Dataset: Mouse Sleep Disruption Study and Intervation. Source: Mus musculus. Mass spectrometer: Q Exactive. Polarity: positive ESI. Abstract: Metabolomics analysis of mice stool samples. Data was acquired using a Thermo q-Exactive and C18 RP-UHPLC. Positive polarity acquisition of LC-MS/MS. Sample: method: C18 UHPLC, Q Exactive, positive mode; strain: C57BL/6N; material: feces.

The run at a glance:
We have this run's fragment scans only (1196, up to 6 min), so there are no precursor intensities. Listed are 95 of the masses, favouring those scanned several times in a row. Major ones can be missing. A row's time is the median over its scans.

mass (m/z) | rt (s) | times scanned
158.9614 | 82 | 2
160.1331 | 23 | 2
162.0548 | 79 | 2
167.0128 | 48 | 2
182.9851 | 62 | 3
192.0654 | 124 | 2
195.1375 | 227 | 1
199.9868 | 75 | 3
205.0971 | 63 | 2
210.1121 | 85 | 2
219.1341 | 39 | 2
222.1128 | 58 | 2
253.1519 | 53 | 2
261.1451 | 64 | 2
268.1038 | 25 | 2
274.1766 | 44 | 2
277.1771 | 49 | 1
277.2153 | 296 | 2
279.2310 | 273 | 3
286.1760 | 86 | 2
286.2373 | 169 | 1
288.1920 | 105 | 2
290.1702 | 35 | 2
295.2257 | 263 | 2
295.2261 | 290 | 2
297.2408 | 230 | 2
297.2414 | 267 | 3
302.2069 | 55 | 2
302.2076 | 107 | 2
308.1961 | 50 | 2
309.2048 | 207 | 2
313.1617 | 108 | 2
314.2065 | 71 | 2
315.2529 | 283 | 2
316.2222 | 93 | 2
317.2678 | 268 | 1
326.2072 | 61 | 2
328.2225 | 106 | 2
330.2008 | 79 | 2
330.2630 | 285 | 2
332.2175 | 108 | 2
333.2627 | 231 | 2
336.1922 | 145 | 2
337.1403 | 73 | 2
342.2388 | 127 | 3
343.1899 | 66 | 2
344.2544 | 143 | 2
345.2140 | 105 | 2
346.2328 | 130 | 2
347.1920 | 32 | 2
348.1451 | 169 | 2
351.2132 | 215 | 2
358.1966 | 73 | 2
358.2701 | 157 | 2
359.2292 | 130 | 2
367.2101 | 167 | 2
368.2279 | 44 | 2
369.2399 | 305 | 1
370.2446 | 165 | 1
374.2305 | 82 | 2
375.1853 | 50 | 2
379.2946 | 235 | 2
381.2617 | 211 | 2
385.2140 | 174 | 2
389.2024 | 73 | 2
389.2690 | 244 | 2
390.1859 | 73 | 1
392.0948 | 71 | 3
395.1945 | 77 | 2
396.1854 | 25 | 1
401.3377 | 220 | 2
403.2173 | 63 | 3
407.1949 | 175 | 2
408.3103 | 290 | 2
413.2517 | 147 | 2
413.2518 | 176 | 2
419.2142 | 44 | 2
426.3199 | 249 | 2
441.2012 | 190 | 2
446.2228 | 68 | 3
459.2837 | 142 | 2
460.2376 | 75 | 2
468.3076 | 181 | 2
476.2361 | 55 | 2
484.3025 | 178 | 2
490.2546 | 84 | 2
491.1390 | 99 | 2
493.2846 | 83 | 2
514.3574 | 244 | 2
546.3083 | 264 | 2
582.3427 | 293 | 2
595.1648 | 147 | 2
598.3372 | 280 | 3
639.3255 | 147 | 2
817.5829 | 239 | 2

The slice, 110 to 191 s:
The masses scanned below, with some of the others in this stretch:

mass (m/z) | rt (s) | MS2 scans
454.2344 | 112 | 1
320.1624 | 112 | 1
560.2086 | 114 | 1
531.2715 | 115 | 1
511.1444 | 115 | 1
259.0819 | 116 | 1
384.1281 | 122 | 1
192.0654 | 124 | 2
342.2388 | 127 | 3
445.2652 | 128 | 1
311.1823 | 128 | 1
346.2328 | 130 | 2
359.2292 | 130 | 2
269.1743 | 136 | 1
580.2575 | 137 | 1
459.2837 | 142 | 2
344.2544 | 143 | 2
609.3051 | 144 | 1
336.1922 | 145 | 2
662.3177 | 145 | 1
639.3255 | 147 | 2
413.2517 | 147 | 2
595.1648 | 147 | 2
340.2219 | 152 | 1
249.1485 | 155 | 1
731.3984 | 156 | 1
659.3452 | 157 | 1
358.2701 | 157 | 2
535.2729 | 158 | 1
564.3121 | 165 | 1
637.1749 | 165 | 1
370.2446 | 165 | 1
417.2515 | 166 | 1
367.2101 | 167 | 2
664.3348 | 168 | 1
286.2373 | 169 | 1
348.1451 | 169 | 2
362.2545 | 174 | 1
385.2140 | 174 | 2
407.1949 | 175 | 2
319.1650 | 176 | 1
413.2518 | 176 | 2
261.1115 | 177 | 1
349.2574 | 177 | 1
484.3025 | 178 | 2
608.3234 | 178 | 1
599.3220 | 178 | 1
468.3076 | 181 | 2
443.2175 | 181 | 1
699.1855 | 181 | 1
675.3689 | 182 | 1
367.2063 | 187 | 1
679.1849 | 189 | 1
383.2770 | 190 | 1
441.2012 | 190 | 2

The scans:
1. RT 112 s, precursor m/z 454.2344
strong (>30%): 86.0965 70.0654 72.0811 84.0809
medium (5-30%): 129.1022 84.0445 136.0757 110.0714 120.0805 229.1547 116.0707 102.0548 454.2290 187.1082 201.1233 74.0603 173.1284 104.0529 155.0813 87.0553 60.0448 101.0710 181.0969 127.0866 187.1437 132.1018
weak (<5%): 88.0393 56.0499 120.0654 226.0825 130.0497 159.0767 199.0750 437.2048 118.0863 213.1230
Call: By mass alone: 120.0805 C8H10N+, 116.0707 C5H10NO2+, 102.0548 C4H8NO2+, 101.0710 C4H9N2O+, 87.0553 C3H7N2O+, 86.0965 C5H12N+, 84.0809 C5H10N+, 84.0445 C4H6NO+, 74.0603 C3H8NO+, 72.0811 C4H10N+, 70.0654 C4H8N+, 60.0448 C2H6NO+. Often a marker: 120.0805 (phenylalanine immonium), 86.0965 (leucine or isoleucine immonium), 84.0809 (lysine or pipecolate immonium); isomers are possible. Ranked ion formulas (unconfirmed): C25H32N3O5+ 0.29; C22H36N3O5S+ 0.15. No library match.

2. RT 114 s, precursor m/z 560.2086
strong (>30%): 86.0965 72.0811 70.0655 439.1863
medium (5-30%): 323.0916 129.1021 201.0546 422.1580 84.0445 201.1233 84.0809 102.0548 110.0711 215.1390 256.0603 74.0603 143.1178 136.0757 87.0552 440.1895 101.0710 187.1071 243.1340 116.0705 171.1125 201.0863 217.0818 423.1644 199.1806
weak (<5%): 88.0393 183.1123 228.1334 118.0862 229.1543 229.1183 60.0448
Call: By mass alone: 116.0705 C5H10NO2+, 102.0548 C4H8NO2+, 101.0710 C4H9N2O+, 87.0552 C3H7N2O+, 86.0965 C5H12N+, 84.0809 C5H10N+, 84.0445 C4H6NO+, 74.0603 C3H8NO+, 72.0811 C4H10N+, 70.0655 C4H8N+. Often a marker: 86.0965 (leucine or isoleucine immonium), 84.0809 (lysine or pipecolate immonium), 84.0445 (glutamate or glutamine fragment); isomers are possible. Formula: undetermined. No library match.

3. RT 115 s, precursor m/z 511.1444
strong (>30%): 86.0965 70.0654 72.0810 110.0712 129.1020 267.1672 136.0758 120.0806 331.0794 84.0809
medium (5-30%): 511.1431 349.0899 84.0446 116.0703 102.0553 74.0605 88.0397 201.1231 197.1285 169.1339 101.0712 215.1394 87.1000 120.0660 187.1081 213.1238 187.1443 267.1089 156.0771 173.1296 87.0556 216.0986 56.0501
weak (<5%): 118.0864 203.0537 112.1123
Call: Precursor loses C6H10O5 to 349.0899, C6H12O6 to 331.0794. By mass alone: 169.1339 C9H17N2O+, 120.0806 C8H10N+, 120.0660 C4H10NO3+, 116.0703 C5H10NO2+, 102.0553 C4H8NO2+, 101.0712 C4H9N2O+, 88.0397 C3H6NO2+, 87.0556 C3H7N2O+, 86.0965 C5H12N+, 84.0809 C5H10N+, 84.0446 C4H6NO+, 74.0605 C3H8NO+, 72.0810 C4H10N+, 70.0654 C4H8N+, 56.0501 C3H6N+. Often a marker: 120.0806 (phenylalanine immonium), 86.0965 (leucine or isoleucine immonium), 84.0809 (lysine or pipecolate immonium); isomers are possible. Formula: undetermined. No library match.

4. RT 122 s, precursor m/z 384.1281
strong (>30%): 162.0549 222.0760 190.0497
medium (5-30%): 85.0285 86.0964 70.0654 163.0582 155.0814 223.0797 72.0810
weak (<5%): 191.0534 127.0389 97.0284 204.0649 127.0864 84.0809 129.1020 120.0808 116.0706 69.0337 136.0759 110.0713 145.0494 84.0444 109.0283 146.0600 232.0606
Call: C17H22NO9+; most likely C17H21NO9 as [M+H]+. No structure assigned.
Assigned peaks: 70.0654: C4H8N+; 72.0810: C4H10N+; 85.0285: C4H5O2+; 86.0964: C5H12N+; 97.0284: C5H5O2+; 127.0389: C6H7O3+; 162.0549: C9H8NO2+; 190.0497: C10H8NO3+; 204.0649: C11H10NO3+; 222.0760: C11H12NO4+

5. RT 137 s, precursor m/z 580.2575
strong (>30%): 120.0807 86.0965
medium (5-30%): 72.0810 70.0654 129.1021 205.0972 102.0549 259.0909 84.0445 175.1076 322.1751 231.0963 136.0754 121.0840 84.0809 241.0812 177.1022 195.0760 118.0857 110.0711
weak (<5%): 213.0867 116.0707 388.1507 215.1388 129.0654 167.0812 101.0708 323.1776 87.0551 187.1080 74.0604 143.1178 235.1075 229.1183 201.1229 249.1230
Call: Best ion formula, uncertain: C24H39N5NaO10+. This ion alone may not settle the call.
Assigned peaks: 70.0654: C4H8N+; 72.0810: C4H10N+; 84.0445: C4H6NO+; 84.0809: C5H10N+; 86.0965: C5H12N+; 102.0549: C4H8NO2+; 110.0711: C5H8N3+; 116.0707: C5H10NO2+; 118.0857: C5H12NO2+; 120.0807: C8H10N+; 129.1021: C6H13N2O+; 136.0754: C8H10NO+; 175.1076: C7H15N2O3+; 177.1022: C10H13N2O+; 195.0760: C9H11N2O3+; 205.0972: C11H13N2O2+; 213.0867: C9H13N2O4+; 241.0812: C10H13N2O5+

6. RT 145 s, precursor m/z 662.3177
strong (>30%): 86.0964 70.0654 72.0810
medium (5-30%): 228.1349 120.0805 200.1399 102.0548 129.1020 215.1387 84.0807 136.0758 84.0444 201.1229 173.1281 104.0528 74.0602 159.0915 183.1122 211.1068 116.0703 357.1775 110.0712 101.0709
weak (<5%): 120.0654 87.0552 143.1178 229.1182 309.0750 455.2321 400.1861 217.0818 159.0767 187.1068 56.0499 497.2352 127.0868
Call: By mass alone: 159.0915 C10H11N2+, 120.0805 C8H10N+, 116.0703 C5H10NO2+, 102.0548 C4H8NO2+, 101.0709 C4H9N2O+, 86.0964 C5H12N+, 84.0807 C5H10N+, 84.0444 C4H6NO+, 74.0602 C3H8NO+, 72.0810 C4H10N+, 70.0654 C4H8N+. Often a marker: 120.0805 (phenylalanine immonium), 86.0964 (leucine or isoleucine immonium), 84.0807 (lysine or pipecolate immonium); isomers are possible. Formula: undetermined. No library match.

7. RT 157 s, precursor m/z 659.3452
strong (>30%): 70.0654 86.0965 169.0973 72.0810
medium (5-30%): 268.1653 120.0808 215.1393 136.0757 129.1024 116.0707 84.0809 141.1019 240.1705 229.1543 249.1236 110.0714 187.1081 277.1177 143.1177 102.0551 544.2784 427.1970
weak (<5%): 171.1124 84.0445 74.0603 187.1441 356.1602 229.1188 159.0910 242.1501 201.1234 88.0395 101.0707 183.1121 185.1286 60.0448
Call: By mass alone: 120.0808 C8H10N+, 116.0707 C5H10NO2+, 102.0551 C4H8NO2+, 86.0965 C5H12N+, 84.0809 C5H10N+, 72.0810 C4H10N+, 70.0654 C4H8N+. Often a marker: 120.0808 (phenylalanine immonium), 86.0965 (leucine or isoleucine immonium), 84.0809 (lysine or pipecolate immonium); isomers are possible. Ranked ion formulas (unconfirmed): C40H48N2NaO5+ 0.29. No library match.

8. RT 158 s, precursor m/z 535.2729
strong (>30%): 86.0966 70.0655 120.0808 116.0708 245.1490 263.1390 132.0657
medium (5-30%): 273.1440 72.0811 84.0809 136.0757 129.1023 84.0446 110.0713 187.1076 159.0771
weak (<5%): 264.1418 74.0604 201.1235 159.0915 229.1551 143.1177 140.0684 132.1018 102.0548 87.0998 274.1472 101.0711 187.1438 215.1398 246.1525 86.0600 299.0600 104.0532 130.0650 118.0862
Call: Best ion formula, uncertain: C26H39N4O8+. This scan alone may not settle the call.
Assigned peaks: 70.0655: C4H8N+; 72.0811: C4H10N+; 74.0604: C3H8NO+; 84.0446: C4H6NO+; 84.0809: C5H10N+; 86.0966: C5H12N+; 110.0713: C5H8N3+; 116.0708: C5H10NO2+; 120.0808: C8H10N+; 129.1023: C6H13N2O+; 132.0657: C5H10NO3+; 132.1018: C6H14NO2+; 136.0757: C8H10NO+; 143.1177: C7H15N2O+; 159.0771: C6H11N2O3+; 159.0915: C10H11N2+; 187.1076: C8H15N2O3+; 201.1235: C9H17N2O3+; 229.1551: C11H21N2O3+; 245.1490: C11H21N2O4+; 263.1390: C14H19N2O3+; 273.1440: C12H21N2O5+

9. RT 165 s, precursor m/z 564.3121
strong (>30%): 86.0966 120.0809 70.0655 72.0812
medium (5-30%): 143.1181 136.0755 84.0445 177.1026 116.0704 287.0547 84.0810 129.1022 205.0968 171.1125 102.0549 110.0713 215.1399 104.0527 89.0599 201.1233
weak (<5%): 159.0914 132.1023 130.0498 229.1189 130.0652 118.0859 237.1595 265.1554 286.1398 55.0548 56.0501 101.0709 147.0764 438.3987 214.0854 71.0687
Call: By mass alone: 143.1181 C7H15N2O+, 120.0809 C8H10N+, 116.0704 C5H10NO2+, 102.0549 C4H8NO2+, 89.0599 C4H9O2+, 86.0966 C5H12N+, 84.0810 C5H10N+, 84.0445 C4H6NO+, 72.0812 C4H10N+, 70.0655 C4H8N+. Often a marker: 120.0809 (phenylalanine immonium), 86.0966 (leucine or isoleucine immonium), 84.0810 (lysine or pipecolate immonium); isomers are possible. Formula: undetermined. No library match.

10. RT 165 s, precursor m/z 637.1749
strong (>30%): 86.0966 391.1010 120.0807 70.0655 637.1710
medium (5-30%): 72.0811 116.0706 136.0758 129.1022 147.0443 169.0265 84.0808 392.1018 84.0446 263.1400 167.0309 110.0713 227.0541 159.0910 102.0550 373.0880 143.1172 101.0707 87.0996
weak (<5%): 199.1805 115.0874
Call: By mass alone: 159.0910 C10H11N2+, 120.0807 C8H10N+, 116.0706 C5H10NO2+, 102.0550 C4H8NO2+, 101.0707 C4H9N2O+, 86.0966 C5H12N+, 84.0808 C5H10N+, 84.0446 C4H6NO+, 72.0811 C4H10N+, 70.0655 C4H8N+. Often a marker: 120.0807 (phenylalanine immonium), 86.0966 (leucine or isoleucine immonium), 70.0655 (proline immonium); isomers are possible. Formula: undetermined. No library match.

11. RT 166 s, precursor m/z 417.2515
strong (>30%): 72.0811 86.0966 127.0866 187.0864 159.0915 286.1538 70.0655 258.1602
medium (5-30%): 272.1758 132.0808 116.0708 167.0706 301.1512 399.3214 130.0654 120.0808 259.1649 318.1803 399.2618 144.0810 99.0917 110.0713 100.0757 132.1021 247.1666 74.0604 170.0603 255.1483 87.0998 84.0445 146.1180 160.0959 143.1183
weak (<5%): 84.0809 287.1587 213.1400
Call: Tentatively CC(C)CC(NC(=O)C(N)C(C)C)C(=O)NC(Cc1c[nH]c2ccccc12)C(=O)O or a related isomer (C22H32N4O4, [M+H]+).
Assigned peaks: 70.0655: C4H8N+; 72.0811: C4H10N+; 74.0604: C3H8NO+; 84.0445: C4H6NO+; 84.0809: C5H10N+; 86.0966: C5H12N+; 99.0917: C5H11N2+; 100.0757: C5H10NO+; 110.0713: C5H8N3+; 116.0708: C5H10NO2+; 120.0808: C8H10N+; 127.0866: C6H11N2O+; 130.0654: C9H8N+; 132.0808: C9H10N+; 132.1021: C6H14NO2+; 143.1183: C7H15N2O+; 144.0810: C10H10N+; 146.1180: C7H16NO2+; 159.0915: C10H11N2+; 167.0706: C9H11O3+; 170.0603: C11H8NO+; 187.0864: C11H11N2O+; 247.1666: C11H23N2O4+; 255.1483: C16H19N2O+; 258.1602: C15H20N3O+; 259.1649: C12H23N2O4+; 272.1758: C16H22N3O+; 286.1538: C16H20N3O2+; 318.1803: C17H24N3O3+ loss of C5H9NO
Chance of each structure for C22H32N4O4 [M+H]+: 0.13 CC(C)CC(NC(=O)C(N)C(C)C)C(=O)NC(Cc1c[nH]c2ccccc12)C(=O)O; 0.05 CCC(C)C(NC(=O)C(N)C(C)C)C(=O)NC(Cc1c[nH]c2ccccc12)C(=O)O; 0.82 not listed

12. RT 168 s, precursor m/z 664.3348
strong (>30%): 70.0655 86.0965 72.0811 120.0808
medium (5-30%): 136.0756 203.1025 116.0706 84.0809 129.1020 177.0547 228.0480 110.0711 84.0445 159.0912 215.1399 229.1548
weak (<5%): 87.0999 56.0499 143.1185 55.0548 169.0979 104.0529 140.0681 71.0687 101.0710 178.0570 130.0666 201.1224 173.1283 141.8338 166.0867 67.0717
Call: By mass alone: 159.0912 C10H11N2+, 120.0808 C8H10N+, 116.0706 C5H10NO2+, 86.0965 C5H12N+, 84.0809 C5H10N+, 84.0445 C4H6NO+, 72.0811 C4H10N+, 70.0655 C4H8N+. Often a marker: 120.0808 (phenylalanine immonium), 86.0965 (leucine or isoleucine immonium), 70.0655 (proline immonium); isomers are possible. Formula: undetermined. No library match.

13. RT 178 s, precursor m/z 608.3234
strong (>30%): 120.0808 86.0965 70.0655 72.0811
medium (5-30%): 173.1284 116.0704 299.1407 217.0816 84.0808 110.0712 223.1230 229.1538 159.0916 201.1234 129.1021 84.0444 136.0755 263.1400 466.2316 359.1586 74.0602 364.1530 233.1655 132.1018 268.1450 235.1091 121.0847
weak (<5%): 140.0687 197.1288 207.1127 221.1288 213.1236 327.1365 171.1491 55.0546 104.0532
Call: By mass alone: 159.0916 C10H11N2+, 120.0808 C8H10N+, 116.0704 C5H10NO2+, 86.0965 C5H12N+, 84.0808 C5H10N+, 84.0444 C4H6NO+, 74.0602 C3H8NO+, 72.0811 C4H10N+, 70.0655 C4H8N+. Often a marker: 120.0808 (phenylalanine immonium), 86.0965 (leucine or isoleucine immonium), 84.0808 (lysine or pipecolate immonium); isomers are possible. Formula: undetermined. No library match.

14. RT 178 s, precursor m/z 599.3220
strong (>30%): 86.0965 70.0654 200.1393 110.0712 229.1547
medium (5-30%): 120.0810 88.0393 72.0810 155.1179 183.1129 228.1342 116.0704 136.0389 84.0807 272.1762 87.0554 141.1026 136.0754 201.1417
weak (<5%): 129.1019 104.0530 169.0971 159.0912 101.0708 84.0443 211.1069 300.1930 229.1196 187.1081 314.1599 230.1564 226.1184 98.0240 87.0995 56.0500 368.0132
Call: By mass alone: 141.1026 C7H13N2O+, 120.0810 C8H10N+, 116.0704 C5H10NO2+, 88.0393 C3H6NO2+, 87.0554 C3H7N2O+, 86.0965 C5H12N+, 84.0807 C5H10N+, 72.0810 C4H10N+, 70.0654 C4H8N+. Often a marker: 120.0810 (phenylalanine immonium), 86.0965 (leucine or isoleucine immonium), 70.0654 (proline immonium); isomers are possible. Formula: undetermined. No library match.

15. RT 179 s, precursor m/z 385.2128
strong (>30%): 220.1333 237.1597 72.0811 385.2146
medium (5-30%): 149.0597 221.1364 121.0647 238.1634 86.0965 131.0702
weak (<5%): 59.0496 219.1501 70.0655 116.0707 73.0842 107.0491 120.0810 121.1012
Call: Ion formula C22H29N2O4+; adduct and structure open. This scan alone may not settle the call.
Assigned peaks: 59.0496: C3H7O+; 72.0811: C4H10N+; 86.0965: C5H12N+; 121.0647: C8H9O+; 131.0702: C6H11O3+; 149.0597: C9H9O2+; 219.1501: C13H19N2O+; 220.1333: C13H18NO2+; 237.1597: C13H21N2O2+; 385.2146: C22H29N2O4+ precursor

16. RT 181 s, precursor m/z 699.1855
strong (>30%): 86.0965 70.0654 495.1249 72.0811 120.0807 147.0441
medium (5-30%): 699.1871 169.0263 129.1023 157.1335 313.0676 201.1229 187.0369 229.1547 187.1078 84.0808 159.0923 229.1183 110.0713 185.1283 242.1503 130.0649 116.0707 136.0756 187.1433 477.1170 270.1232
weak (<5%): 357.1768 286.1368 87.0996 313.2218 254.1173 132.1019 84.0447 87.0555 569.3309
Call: By mass alone: 130.0649 C9H8N+, 120.0807 C8H10N+, 116.0707 C5H10NO2+, 86.0965 C5H12N+, 84.0808 C5H10N+, 72.0811 C4H10N+, 70.0654 C4H8N+. Often a marker: 120.0807 (phenylalanine immonium), 86.0965 (leucine or isoleucine immonium), 70.0654 (proline immonium); isomers are possible. Formula: undetermined. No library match.

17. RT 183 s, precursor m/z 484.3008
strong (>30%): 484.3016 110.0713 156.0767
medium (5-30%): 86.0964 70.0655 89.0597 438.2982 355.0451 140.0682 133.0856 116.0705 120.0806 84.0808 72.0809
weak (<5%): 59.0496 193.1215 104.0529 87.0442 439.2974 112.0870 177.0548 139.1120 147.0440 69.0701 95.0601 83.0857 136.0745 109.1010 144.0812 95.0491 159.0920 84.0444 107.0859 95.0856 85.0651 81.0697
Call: C24H42N3O7+; most likely C24H41N3O7 as [M+H]+. No structure assigned. Class: Carboxylic acids and derivatives. This scan alone may not settle the call.
Assigned peaks: 59.0496: C3H7O+; 70.0655: C4H8N+; 72.0809: C4H10N+; 84.0808: C5H10N+; 86.0964: C5H12N+; 87.0442: C4H7O2+; 110.0713: C5H8N3+; 112.0870: C5H10N3+; 116.0705: C5H10NO2+; 120.0806: C8H10N+; 139.1120: C9H15O+; 147.0440: C9H7O2+; 156.0767: C6H10N3O2+; 177.0548: C10H9O3+; 193.1215: C12H17O2+; 438.2982: C23H40N3O5+ loss of CH2O2; 484.3016: C24H42N3O7+ precursor

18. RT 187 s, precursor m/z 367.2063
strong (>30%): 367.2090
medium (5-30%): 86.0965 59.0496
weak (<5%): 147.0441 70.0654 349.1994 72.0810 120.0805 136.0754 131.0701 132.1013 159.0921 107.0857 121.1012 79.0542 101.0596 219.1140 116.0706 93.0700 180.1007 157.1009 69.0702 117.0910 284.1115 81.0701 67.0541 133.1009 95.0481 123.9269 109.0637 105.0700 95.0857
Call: By mass alone: 157.1009 C12H13+, 133.1009 C10H13+, 121.1012 C9H13+, 120.0805 C8H10N+, 116.0706 C5H10NO2+, 107.0857 C8H11+, 105.0700 C8H9+, 95.0857 C7H11+, 93.0700 C7H9+, 86.0965 C5H12N+, 81.0701 C6H9+, 79.0542 C6H7+, 72.0810 C4H10N+, 70.0654 C4H8N+, 69.0702 C5H9+, 67.0541 C5H7+, 59.0496 C3H7O+. Often a marker: 86.0965 (leucine or isoleucine immonium), 70.0654 (proline immonium); isomers are possible. Formula: undetermined. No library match.

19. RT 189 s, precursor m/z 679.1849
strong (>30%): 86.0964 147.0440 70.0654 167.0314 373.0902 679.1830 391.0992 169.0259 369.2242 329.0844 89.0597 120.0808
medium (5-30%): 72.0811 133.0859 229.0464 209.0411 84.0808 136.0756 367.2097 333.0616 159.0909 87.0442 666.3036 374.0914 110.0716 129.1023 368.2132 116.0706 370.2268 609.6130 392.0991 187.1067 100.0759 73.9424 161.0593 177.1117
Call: By mass alone: 159.0909 C10H11N2+, 120.0808 C8H10N+, 116.0706 C5H10NO2+, 100.0759 C5H10NO+, 89.0597 C4H9O2+, 87.0442 C4H7O2+, 86.0964 C5H12N+, 84.0808 C5H10N+, 72.0811 C4H10N+, 70.0654 C4H8N+. Often a marker: 120.0808 (phenylalanine immonium), 89.0597 (polyethylene glycol unit), 86.0964 (leucine or isoleucine immonium); isomers are possible. Formula: undetermined. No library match.

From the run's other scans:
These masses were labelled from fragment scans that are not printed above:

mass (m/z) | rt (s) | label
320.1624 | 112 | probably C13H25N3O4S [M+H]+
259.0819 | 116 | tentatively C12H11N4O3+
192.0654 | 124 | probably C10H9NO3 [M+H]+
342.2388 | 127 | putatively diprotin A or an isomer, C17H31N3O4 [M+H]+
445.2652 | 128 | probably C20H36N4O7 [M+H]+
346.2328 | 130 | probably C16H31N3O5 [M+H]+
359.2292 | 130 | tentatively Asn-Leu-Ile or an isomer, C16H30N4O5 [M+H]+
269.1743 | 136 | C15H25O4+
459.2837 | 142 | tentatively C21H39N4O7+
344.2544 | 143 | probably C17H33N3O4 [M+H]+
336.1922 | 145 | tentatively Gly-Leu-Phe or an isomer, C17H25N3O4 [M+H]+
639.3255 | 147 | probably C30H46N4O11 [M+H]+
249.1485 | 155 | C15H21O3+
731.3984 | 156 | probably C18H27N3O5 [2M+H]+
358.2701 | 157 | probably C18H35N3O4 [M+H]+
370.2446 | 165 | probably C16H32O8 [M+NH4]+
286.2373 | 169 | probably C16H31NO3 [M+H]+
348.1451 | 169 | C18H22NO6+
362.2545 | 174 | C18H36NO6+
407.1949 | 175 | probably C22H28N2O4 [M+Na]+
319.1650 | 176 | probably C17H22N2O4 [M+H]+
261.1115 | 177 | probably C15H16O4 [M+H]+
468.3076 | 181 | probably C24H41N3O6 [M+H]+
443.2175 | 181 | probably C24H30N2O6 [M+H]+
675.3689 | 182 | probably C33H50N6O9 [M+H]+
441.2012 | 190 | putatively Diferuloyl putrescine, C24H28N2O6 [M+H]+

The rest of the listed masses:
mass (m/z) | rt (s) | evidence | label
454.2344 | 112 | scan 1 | unlabelled
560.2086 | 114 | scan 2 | unlabelled
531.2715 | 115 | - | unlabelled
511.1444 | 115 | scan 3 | unlabelled
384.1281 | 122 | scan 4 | probably C17H21NO9 [M+H]+
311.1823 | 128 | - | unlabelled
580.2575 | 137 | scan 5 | tentatively C24H39N5NaO10+
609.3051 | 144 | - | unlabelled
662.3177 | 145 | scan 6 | unlabelled
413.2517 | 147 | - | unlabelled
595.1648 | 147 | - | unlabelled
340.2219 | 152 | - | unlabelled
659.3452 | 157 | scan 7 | unlabelled
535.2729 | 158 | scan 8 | tentatively C26H39N4O8+
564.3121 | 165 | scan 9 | unlabelled
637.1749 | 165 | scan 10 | unlabelled
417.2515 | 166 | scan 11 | tentatively CC(C)CC(NC(=O)C(N)C(C)C)C(=O)NC(Cc1c[nH]c2ccccc12)C(=O)O or an isomer, C22H32N4O4 [M+H]+
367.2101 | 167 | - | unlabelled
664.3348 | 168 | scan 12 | unlabelled
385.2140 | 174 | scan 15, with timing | probably [M+H]+ of the molecule that gives 407.1949 (C22H28N2O4)
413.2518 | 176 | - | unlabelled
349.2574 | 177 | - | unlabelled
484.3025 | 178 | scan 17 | probably C24H41N3O7 [M+H]+
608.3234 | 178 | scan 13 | unlabelled
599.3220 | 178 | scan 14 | unlabelled
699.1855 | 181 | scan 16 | unlabelled
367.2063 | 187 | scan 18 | unlabelled
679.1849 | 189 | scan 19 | unlabelled
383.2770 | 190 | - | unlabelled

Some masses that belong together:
- At 175 s, 2 masses probably come from one molecule, C22H28N2O4: 407.1949 [M+Na]+ and 385.2140 [M+H]+.